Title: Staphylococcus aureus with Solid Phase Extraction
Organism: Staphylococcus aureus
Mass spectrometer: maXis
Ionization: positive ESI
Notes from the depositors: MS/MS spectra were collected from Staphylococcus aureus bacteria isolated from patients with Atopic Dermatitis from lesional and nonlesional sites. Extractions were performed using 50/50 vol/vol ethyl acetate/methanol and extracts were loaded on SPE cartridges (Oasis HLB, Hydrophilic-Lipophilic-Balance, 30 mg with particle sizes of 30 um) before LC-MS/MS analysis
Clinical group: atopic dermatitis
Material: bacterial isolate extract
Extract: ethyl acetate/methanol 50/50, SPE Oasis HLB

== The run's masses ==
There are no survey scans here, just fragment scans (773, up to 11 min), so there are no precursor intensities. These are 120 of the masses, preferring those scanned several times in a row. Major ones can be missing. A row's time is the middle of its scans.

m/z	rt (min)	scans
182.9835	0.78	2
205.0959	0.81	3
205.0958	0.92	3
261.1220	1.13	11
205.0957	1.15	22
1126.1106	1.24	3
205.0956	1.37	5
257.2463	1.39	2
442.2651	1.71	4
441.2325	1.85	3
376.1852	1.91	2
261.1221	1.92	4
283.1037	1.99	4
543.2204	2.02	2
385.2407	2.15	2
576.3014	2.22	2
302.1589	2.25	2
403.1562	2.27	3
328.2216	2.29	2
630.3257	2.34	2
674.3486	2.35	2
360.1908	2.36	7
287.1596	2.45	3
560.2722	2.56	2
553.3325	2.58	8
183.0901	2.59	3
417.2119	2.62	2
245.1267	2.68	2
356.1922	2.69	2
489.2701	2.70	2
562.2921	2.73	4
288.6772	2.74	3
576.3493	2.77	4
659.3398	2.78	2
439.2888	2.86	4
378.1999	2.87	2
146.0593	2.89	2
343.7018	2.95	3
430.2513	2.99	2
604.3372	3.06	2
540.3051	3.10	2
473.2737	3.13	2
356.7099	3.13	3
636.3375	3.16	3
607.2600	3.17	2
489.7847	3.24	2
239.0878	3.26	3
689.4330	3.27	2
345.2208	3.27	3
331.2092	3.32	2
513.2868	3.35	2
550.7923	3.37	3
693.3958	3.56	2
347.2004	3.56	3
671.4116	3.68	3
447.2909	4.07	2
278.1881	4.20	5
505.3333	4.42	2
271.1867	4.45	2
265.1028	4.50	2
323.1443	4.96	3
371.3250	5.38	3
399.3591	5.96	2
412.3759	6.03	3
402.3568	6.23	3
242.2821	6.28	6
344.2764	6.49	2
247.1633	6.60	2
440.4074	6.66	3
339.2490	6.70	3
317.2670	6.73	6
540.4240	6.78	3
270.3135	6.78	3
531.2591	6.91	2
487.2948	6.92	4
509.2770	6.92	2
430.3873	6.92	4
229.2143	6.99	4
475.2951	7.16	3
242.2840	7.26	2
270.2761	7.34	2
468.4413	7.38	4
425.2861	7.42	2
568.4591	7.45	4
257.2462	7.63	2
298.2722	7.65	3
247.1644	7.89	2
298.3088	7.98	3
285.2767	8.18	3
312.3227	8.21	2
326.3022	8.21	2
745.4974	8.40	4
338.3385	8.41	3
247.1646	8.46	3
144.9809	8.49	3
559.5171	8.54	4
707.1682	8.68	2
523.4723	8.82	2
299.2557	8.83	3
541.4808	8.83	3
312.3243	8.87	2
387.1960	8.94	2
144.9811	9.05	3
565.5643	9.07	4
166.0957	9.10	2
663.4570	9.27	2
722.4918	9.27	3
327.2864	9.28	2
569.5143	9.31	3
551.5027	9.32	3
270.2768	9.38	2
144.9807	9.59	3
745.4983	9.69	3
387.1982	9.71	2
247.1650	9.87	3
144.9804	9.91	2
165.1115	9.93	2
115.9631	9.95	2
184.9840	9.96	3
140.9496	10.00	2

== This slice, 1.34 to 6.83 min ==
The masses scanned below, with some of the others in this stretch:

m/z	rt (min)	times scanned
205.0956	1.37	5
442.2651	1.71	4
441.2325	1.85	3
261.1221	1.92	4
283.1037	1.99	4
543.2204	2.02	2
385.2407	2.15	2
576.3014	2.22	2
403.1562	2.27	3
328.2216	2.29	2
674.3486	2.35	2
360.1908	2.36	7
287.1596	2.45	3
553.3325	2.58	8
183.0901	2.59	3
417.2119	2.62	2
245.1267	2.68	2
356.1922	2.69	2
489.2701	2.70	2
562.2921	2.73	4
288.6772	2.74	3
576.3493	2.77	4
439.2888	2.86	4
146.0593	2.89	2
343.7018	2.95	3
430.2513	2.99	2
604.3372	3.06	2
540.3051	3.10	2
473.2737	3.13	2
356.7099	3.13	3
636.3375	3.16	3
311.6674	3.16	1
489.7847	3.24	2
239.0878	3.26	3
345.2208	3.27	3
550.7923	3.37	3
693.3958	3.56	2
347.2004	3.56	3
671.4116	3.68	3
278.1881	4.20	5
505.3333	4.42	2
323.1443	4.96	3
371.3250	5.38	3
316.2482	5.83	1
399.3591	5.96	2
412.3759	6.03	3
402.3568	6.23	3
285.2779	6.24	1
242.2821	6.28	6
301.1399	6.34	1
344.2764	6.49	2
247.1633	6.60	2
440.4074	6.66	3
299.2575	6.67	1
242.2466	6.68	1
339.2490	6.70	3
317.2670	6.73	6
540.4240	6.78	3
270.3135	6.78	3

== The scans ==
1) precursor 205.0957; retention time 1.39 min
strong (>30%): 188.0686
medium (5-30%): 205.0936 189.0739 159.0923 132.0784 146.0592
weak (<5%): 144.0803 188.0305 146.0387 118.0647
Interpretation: Best structure, with high confidence: Tryptophan, NC(Cc1c[nH]c2ccccc12)C(=O)O (C11H12N2O2, [M+H]+). Confidence 0.92.
Candidates for C11H12N2O2 [M+H]+, with the chance of each:
- Tryptophan, NC(Cc1c[nH]c2ccccc12)C(=O)O 0.92
- other 0.08
Peak assignments:
- 188.0686: C11H10NO2+ (NH3 lost)
- 159.0923: C10H11N2+ tryptophan immonium
- 146.0592: C9H8NO+ (C2H5NO lost)

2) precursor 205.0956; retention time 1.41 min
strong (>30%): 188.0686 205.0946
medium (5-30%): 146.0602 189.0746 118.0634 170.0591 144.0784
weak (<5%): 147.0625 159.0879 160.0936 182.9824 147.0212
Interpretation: Tryptophan, C11H12N2O2, [M+H]+, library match (level 2). SMILES NC(Cc1c[nH]c2ccccc12)C(=O)O Ambiguous: O=C(O)CNCc1c[nH]c2ccccc12 fits too.
Peak assignments:
- 205.0946: C11H13N2O2+ precursor
- 188.0686: C11H10NO2+ (NH3 lost)
- 170.0591: C11H8NO+ (H2O + NH3 lost)
- 146.0602: C9H8NO+ (C2H5NO lost)
- 118.0634: C8H8N+ (C3H5NO2 lost)

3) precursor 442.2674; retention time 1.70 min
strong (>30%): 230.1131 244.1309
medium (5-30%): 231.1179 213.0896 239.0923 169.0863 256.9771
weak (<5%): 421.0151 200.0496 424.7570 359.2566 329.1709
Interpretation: Likely formula C20H35N5O6 ([M+H]+, ion C20H36N5O6+). Confidence 0.93.
Candidates for C20H35N5O6 [M+H]+, with the chance of each:
- CCC(C)C(N)C(=O)NC(C(=O)N1CCCC1C(=O)NC(CC(N)=O)C(=O)O)C(C)C (in silico) 0.08
- CC(C)CC(N)C(=O)NC(C(=O)N1CCCC1C(=O)NC(CC(N)=O)C(=O)O)C(C)C (in silico) 0.04
- other 0.88
Peak assignments:
- 244.1309: C10H18N3O4+ (C10H18N2O2 lost)
- 230.1131: C9H16N3O4+
- 213.0896: C14H13O2+
- 169.0863: C9H13O3+

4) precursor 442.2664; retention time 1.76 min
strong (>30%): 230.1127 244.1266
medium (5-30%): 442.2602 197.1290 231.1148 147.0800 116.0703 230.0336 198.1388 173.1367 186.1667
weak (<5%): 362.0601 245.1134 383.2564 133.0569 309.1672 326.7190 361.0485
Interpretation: Likely formula C20H35N5O6 ([M+H]+, ion C20H36N5O6+). Confidence 0.92.
Candidates for C20H35N5O6 [M+H]+, with the chance of each:
- CCC(C)C(N)C(=O)NC(C(=O)N1CCCC1C(=O)NC(CC(N)=O)C(=O)O)C(C)C (in silico) 0.08
- CC(C)CC(N)C(=O)NC(C(=O)N1CCCC1C(=O)NC(CC(N)=O)C(=O)O)C(C)C (in silico) 0.04
- other 0.88
Peak assignments:
- 442.2602: C20H36N5O6+ precursor
- 230.1127: C9H16N3O4+
- 197.1290: C10H17N2O2+
- 147.0800: C10H11O+
- 116.0703: C5H10NO2+

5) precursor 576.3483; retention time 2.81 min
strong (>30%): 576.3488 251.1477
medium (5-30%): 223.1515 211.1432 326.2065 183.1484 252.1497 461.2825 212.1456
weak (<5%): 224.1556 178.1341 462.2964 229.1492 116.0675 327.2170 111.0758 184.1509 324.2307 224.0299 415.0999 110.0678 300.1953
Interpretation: Likely formula C28H45N7O6 ([M+H]+, ion C28H46N7O6+). Confidence 0.98. Likely class: Polypeptides.
Candidates for C28H45N7O6 [M+H]+, with the chance of each:
- CC(C)CC(NC(=O)C1CCCN1C(=O)C(CC(C)C)NC(=O)C(N)Cc1cnc[nH]1)C(=O)N1CCCC1C(=O)O 0.13
- CCC(C)C(NC(=O)C1CCCN1C(=O)C(NC(=O)C(N)Cc1cnc[nH]1)C(C)CC)C(=O)N1CCCC1C(=O)O (in silico) 0.04
- CCC(C)C(NC(=O)C(N)Cc1cnc[nH]1)C(=O)N1CCCC1C(=O)NC(CC(C)C)C(=O)N1CCCC1C(=O)O (in silico) 0.03
- other 0.80
Peak assignments:
- 576.3488: C28H46N7O6+ precursor
- 461.2825: C23H37N6O4+ (C5H9NO2 lost)
- 211.1432: C11H19N2O2+
- 183.1484: C10H19N2O+
- 178.1341: C10H16N3+

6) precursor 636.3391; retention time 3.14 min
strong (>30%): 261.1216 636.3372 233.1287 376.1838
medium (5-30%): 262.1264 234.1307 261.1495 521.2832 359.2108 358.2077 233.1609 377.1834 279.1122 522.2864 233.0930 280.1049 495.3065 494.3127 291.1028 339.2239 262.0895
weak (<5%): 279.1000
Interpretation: Likely formula C34H45N5O7 ([M+H]+, ion C34H46N5O7+). Confidence 0.94.
Candidates for C34H45N5O7 [M+H]+, with the chance of each:
- CCC(C)C(NC(=O)C(N)Cc1ccccc1)C(=O)N1CCCC1C(=O)NC(Cc1ccc(O)cc1)C(=O)N1CCCC1C(=O)O (in silico) 0.12
- CC(C)CC(NC(=O)C(N)Cc1ccccc1)C(=O)N1CCCC1C(=O)NC(Cc1ccc(O)cc1)C(=O)N1CCCC1C(=O)O (in silico) 0.03
- other 0.85
Peak assignments:
- 636.3372: C34H46N5O7+ precursor
- 359.2108: C24H27N2O+
- 279.1122: C17H15N2O2+
- 279.1000: C18H15O3+
- 261.1495: C16H21O3+
- 261.1216: C14H17N2O3+
- 233.1609: C9H21N4O3+
- 233.1287: C13H17N2O2+

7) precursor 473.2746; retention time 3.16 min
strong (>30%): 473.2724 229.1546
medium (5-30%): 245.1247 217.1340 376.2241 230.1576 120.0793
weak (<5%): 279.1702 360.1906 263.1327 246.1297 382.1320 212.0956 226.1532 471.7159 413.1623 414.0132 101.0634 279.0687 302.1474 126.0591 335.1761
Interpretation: Likely formula C25H36N4O5 ([M+H]+, ion C25H37N4O5+). Confidence 0.94.
Candidates for C25H36N4O5 [M+H]+, with the chance of each:
- CCC(C)C(NC(=O)C1CCCN1C(=O)C(Cc1ccccc1)NC(=O)C1CCCN1)C(=O)O (in silico) 0.19
- CC(C)CC(NC(=O)C1CCCN1C(=O)C(Cc1ccccc1)NC(=O)C1CCCN1)C(=O)O (in silico) 0.03
- other 0.78
Peak assignments:
- 473.2724: C25H37N4O5+ precursor
- 376.2241: C20H30N3O4+ (C5H7NO lost)
- 302.1474: C16H20N3O3+ (C9H17NO2 lost)
- 279.0687: C11H11N4O5+ (C14H26 lost)
- 263.1327: C9H19N4O5+
- 229.1546: C11H21N2O3+
- 226.1532: C11H20N3O2+
- 217.1340: C13H17N2O+
- 120.0793: C8H10N+

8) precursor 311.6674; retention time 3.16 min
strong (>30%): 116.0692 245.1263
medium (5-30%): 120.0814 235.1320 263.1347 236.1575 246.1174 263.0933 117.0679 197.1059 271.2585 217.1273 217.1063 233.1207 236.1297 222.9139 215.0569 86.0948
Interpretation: Fragments with one fitting formula: 86.0948 C5H12N+.

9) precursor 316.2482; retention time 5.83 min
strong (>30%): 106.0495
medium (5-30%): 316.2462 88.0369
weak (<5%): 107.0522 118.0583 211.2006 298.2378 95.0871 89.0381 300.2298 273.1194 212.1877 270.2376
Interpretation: C17H33NO4, [M+H]+, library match (level 2). SMILES C(CCCCCCCC)CCCCC(=O)NC(CO)C(=O)O Branching and double-bond position are not determined by this spectrum.
Peak assignments:
- 316.2462: C17H34NO4+ precursor
- 298.2378: C17H32NO3+ (H2O lost)
- 106.0495: C3H8NO3+

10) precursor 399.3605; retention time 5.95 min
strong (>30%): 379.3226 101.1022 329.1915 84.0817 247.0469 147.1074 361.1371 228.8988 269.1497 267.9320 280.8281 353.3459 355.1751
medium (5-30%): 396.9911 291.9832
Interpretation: Tentative composition C23H47N2O3+. This scan alone may not settle the call.

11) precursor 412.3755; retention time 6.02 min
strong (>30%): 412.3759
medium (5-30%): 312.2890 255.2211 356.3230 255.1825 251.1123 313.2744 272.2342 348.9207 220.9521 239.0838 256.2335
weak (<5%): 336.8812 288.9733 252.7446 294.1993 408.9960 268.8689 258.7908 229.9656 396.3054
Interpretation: The ion is C25H50NO3+. This scan alone may not settle the call.

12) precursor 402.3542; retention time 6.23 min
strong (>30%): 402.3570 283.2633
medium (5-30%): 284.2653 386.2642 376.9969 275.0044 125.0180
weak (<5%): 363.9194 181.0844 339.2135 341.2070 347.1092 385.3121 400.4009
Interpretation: [M]+ of C23H48NO4; a weak lead is 2-hexadecanoyloxyethyl-bis(2-hydroxyethyl)-methylazanium, CCCCCCCCCCCCCCCC(=O)OCC[N+](C)(CCO)CCO or something close to it. This scan alone may not settle the call. Confidence 0.64.
Peak assignments:
- 402.3570: C23H48NO4+ precursor
- 283.2633: C18H35O2+ (C5H13NO2 lost)

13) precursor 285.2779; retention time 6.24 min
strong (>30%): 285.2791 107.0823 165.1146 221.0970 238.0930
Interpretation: Tentative composition C18H37O2+. Some main peaks are unassigned, so the spectrum may be mixed.

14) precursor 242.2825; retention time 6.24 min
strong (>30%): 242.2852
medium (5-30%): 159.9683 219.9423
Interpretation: Tentative composition C16H36N+. This scan alone may not settle the call.

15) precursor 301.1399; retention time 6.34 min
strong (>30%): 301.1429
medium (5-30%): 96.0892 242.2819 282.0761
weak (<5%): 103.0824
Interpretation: Tentative composition C16H22NaO4+. This scan alone may not settle the call.

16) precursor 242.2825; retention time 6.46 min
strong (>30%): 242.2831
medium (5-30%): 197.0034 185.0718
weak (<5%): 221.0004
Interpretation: Tentative composition C16H36N+.

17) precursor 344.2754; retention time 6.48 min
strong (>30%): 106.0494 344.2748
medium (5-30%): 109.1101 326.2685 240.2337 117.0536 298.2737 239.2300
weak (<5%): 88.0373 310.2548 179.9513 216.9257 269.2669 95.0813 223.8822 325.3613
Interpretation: The ion is C19H38NO4+. Confidence 1.00. Likely class: Carboxylic acids and derivatives.
Peak assignments:
- 344.2748: C19H38NO4+ precursor
- 326.2685: C19H36NO3+ (H2O lost)
- 298.2737: C18H36NO2+ (CH2O2 lost)
- 240.2337: C15H30NO+ (C4H8O3 lost)
- 117.0536: C5H9O3+
- 106.0494: C3H8NO3+

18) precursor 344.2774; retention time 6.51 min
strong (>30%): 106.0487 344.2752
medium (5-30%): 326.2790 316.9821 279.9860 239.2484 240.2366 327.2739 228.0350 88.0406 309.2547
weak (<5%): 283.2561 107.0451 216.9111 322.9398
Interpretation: The ion is C19H38NO4+. Confidence 0.90.
Peak assignments:
- 344.2752: C19H38NO4+ precursor
- 106.0487: C3H8NO3+
- 88.0406: C3H6NO2+

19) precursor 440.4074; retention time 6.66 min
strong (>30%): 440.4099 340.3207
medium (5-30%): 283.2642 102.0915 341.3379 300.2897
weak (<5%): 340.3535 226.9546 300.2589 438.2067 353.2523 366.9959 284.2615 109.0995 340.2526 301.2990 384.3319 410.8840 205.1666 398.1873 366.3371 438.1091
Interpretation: Likely formula C27H53NO3 ([M+H]+, ion C27H54NO3+). This scan alone may not settle the call. Confidence 0.88.
Candidates for C27H53NO3 [M+H]+, with the chance of each:
- CCCCCCCCCCCCCCCC(=O)OCCN1C(C)(C)CC(O)CC1(C)C (in silico) 0.19
- other 0.81
Peak assignments:
- 440.4099: C27H54NO3+ precursor
- 366.3371: C23H44NO2+ (C4H10O lost)
- 341.3379: C22H45O2+ (C5H9NO lost)
- 340.3535: C22H46NO+ (C5H8O2 lost)
- 340.3207: C21H42NO2+ (C6H12O lost)
- 300.2897: C18H38NO2+ (C9H16O lost)
- 283.2642: C18H35O2+ (C9H19NO lost)
- 109.0995: C8H13+
- 102.0915: C5H12NO+

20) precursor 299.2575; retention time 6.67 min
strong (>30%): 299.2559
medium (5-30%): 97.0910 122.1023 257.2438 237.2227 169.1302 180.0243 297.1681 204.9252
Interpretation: Tentative composition C18H35O3+. This scan alone may not settle the call.

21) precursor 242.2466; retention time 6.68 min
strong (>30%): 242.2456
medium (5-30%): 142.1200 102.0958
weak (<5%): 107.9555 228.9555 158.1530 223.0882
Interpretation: Tentative composition C15H32NO+. This scan alone may not settle the call.

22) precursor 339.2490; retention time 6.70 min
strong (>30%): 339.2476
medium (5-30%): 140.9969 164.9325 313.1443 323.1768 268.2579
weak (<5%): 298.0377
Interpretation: Tentative composition C18H36NaO4+.

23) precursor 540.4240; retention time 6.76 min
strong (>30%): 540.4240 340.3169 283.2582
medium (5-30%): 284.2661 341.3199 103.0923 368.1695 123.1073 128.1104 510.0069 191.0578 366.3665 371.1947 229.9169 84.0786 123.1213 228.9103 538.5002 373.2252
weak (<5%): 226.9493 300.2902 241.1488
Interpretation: Tentative composition C31H58NO6+. Confidence 0.65.
Peak assignments:
- 540.4240: C31H58NO6+ precursor
- 340.3169: C21H42NO2+
- 300.2902: C18H38NO2+
- 84.0786: C5H10N+

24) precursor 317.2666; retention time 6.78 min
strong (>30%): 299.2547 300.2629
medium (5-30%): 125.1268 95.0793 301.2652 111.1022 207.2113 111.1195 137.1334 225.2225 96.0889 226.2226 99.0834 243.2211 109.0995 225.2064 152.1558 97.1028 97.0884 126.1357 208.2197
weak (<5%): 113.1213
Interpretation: Probably MG 15:0, C18H36O4, as [M+H]+. This scan alone may not settle the call. Confidence 0.73.
Peak assignments:
- 299.2547: C18H35O3+ (H2O lost)
- 225.2225: C15H29O+ (C3H8O3 lost)
- 207.2113: C15H27+
- 137.1334: C10H17+
- 109.0995: C8H13+

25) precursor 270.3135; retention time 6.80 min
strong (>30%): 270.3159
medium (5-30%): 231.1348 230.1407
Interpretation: Tentative composition C18H40N+. This scan alone may not settle the call.

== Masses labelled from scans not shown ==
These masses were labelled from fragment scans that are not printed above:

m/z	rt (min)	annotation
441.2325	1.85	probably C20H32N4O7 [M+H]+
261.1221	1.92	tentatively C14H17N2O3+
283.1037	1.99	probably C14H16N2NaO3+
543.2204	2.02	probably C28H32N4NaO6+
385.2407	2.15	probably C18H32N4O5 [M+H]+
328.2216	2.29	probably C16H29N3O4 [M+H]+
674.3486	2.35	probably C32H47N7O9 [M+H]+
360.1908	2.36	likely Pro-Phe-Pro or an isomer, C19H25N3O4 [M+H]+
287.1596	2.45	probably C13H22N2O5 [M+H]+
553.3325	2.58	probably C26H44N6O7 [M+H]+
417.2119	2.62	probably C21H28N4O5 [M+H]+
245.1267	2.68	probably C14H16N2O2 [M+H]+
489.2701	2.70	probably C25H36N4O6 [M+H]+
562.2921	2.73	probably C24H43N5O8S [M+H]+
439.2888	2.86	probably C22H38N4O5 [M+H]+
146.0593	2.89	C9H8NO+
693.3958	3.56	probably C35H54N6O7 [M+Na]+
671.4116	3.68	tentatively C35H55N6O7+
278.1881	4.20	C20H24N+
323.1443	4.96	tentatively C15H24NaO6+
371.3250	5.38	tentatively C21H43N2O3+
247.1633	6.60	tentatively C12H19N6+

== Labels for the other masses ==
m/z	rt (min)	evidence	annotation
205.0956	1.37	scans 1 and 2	Tryptophan, C11H12N2O2 [M+H]+
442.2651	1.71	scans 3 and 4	probably C20H35N5O6 [M+H]+
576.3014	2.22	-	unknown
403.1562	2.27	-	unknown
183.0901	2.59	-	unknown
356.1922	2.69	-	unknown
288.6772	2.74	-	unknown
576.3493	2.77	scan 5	probably C28H45N7O6 [M+H]+
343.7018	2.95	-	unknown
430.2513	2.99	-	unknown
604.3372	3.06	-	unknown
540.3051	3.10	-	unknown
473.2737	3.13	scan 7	probably C25H36N4O5 [M+H]+
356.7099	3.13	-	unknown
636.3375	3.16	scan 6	probably C34H45N5O7 [M+H]+
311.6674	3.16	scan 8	unknown
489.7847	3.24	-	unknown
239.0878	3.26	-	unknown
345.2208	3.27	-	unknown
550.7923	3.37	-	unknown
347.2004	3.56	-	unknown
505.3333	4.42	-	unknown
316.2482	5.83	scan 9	putatively CCCCCCCCCCCCCC(=O)NC(CO)C(=O)O or an isomer, C17H33NO4 [M+H]+
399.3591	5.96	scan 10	tentatively C23H47N2O3+
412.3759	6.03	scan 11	probably C25H50NO3+
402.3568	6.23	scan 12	tentatively 2-hexadecanoyloxyethyl-bis(2-hydroxyethyl)-methylazanium or an isomer, C23H48NO4 [M]+, usually a lab contaminant
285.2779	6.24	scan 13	tentatively C18H37O2+ (the spectrum may be mixed)
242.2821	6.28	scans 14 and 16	tentatively C16H36N+
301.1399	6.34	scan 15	tentatively C16H22NaO4+
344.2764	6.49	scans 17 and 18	C19H38NO4+
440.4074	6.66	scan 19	probably C27H53NO3 [M+H]+
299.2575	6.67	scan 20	tentatively C18H35O3+
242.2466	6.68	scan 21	tentatively C15H32NO+
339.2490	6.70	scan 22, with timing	probably [M+Na]+ of the molecule that gives 317.2670 (likely MG 15:0)
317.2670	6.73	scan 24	likely MG 15:0, C18H36O4 [M+H]+
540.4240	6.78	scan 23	tentatively C31H58NO6+
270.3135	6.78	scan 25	tentatively C18H40N+

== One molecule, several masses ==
- At 6.73 min, 2 masses probably come from one molecule, likely MG 15:0 (C18H36O4): 317.2670 [M+H]+ and 339.2490 [M+Na]+.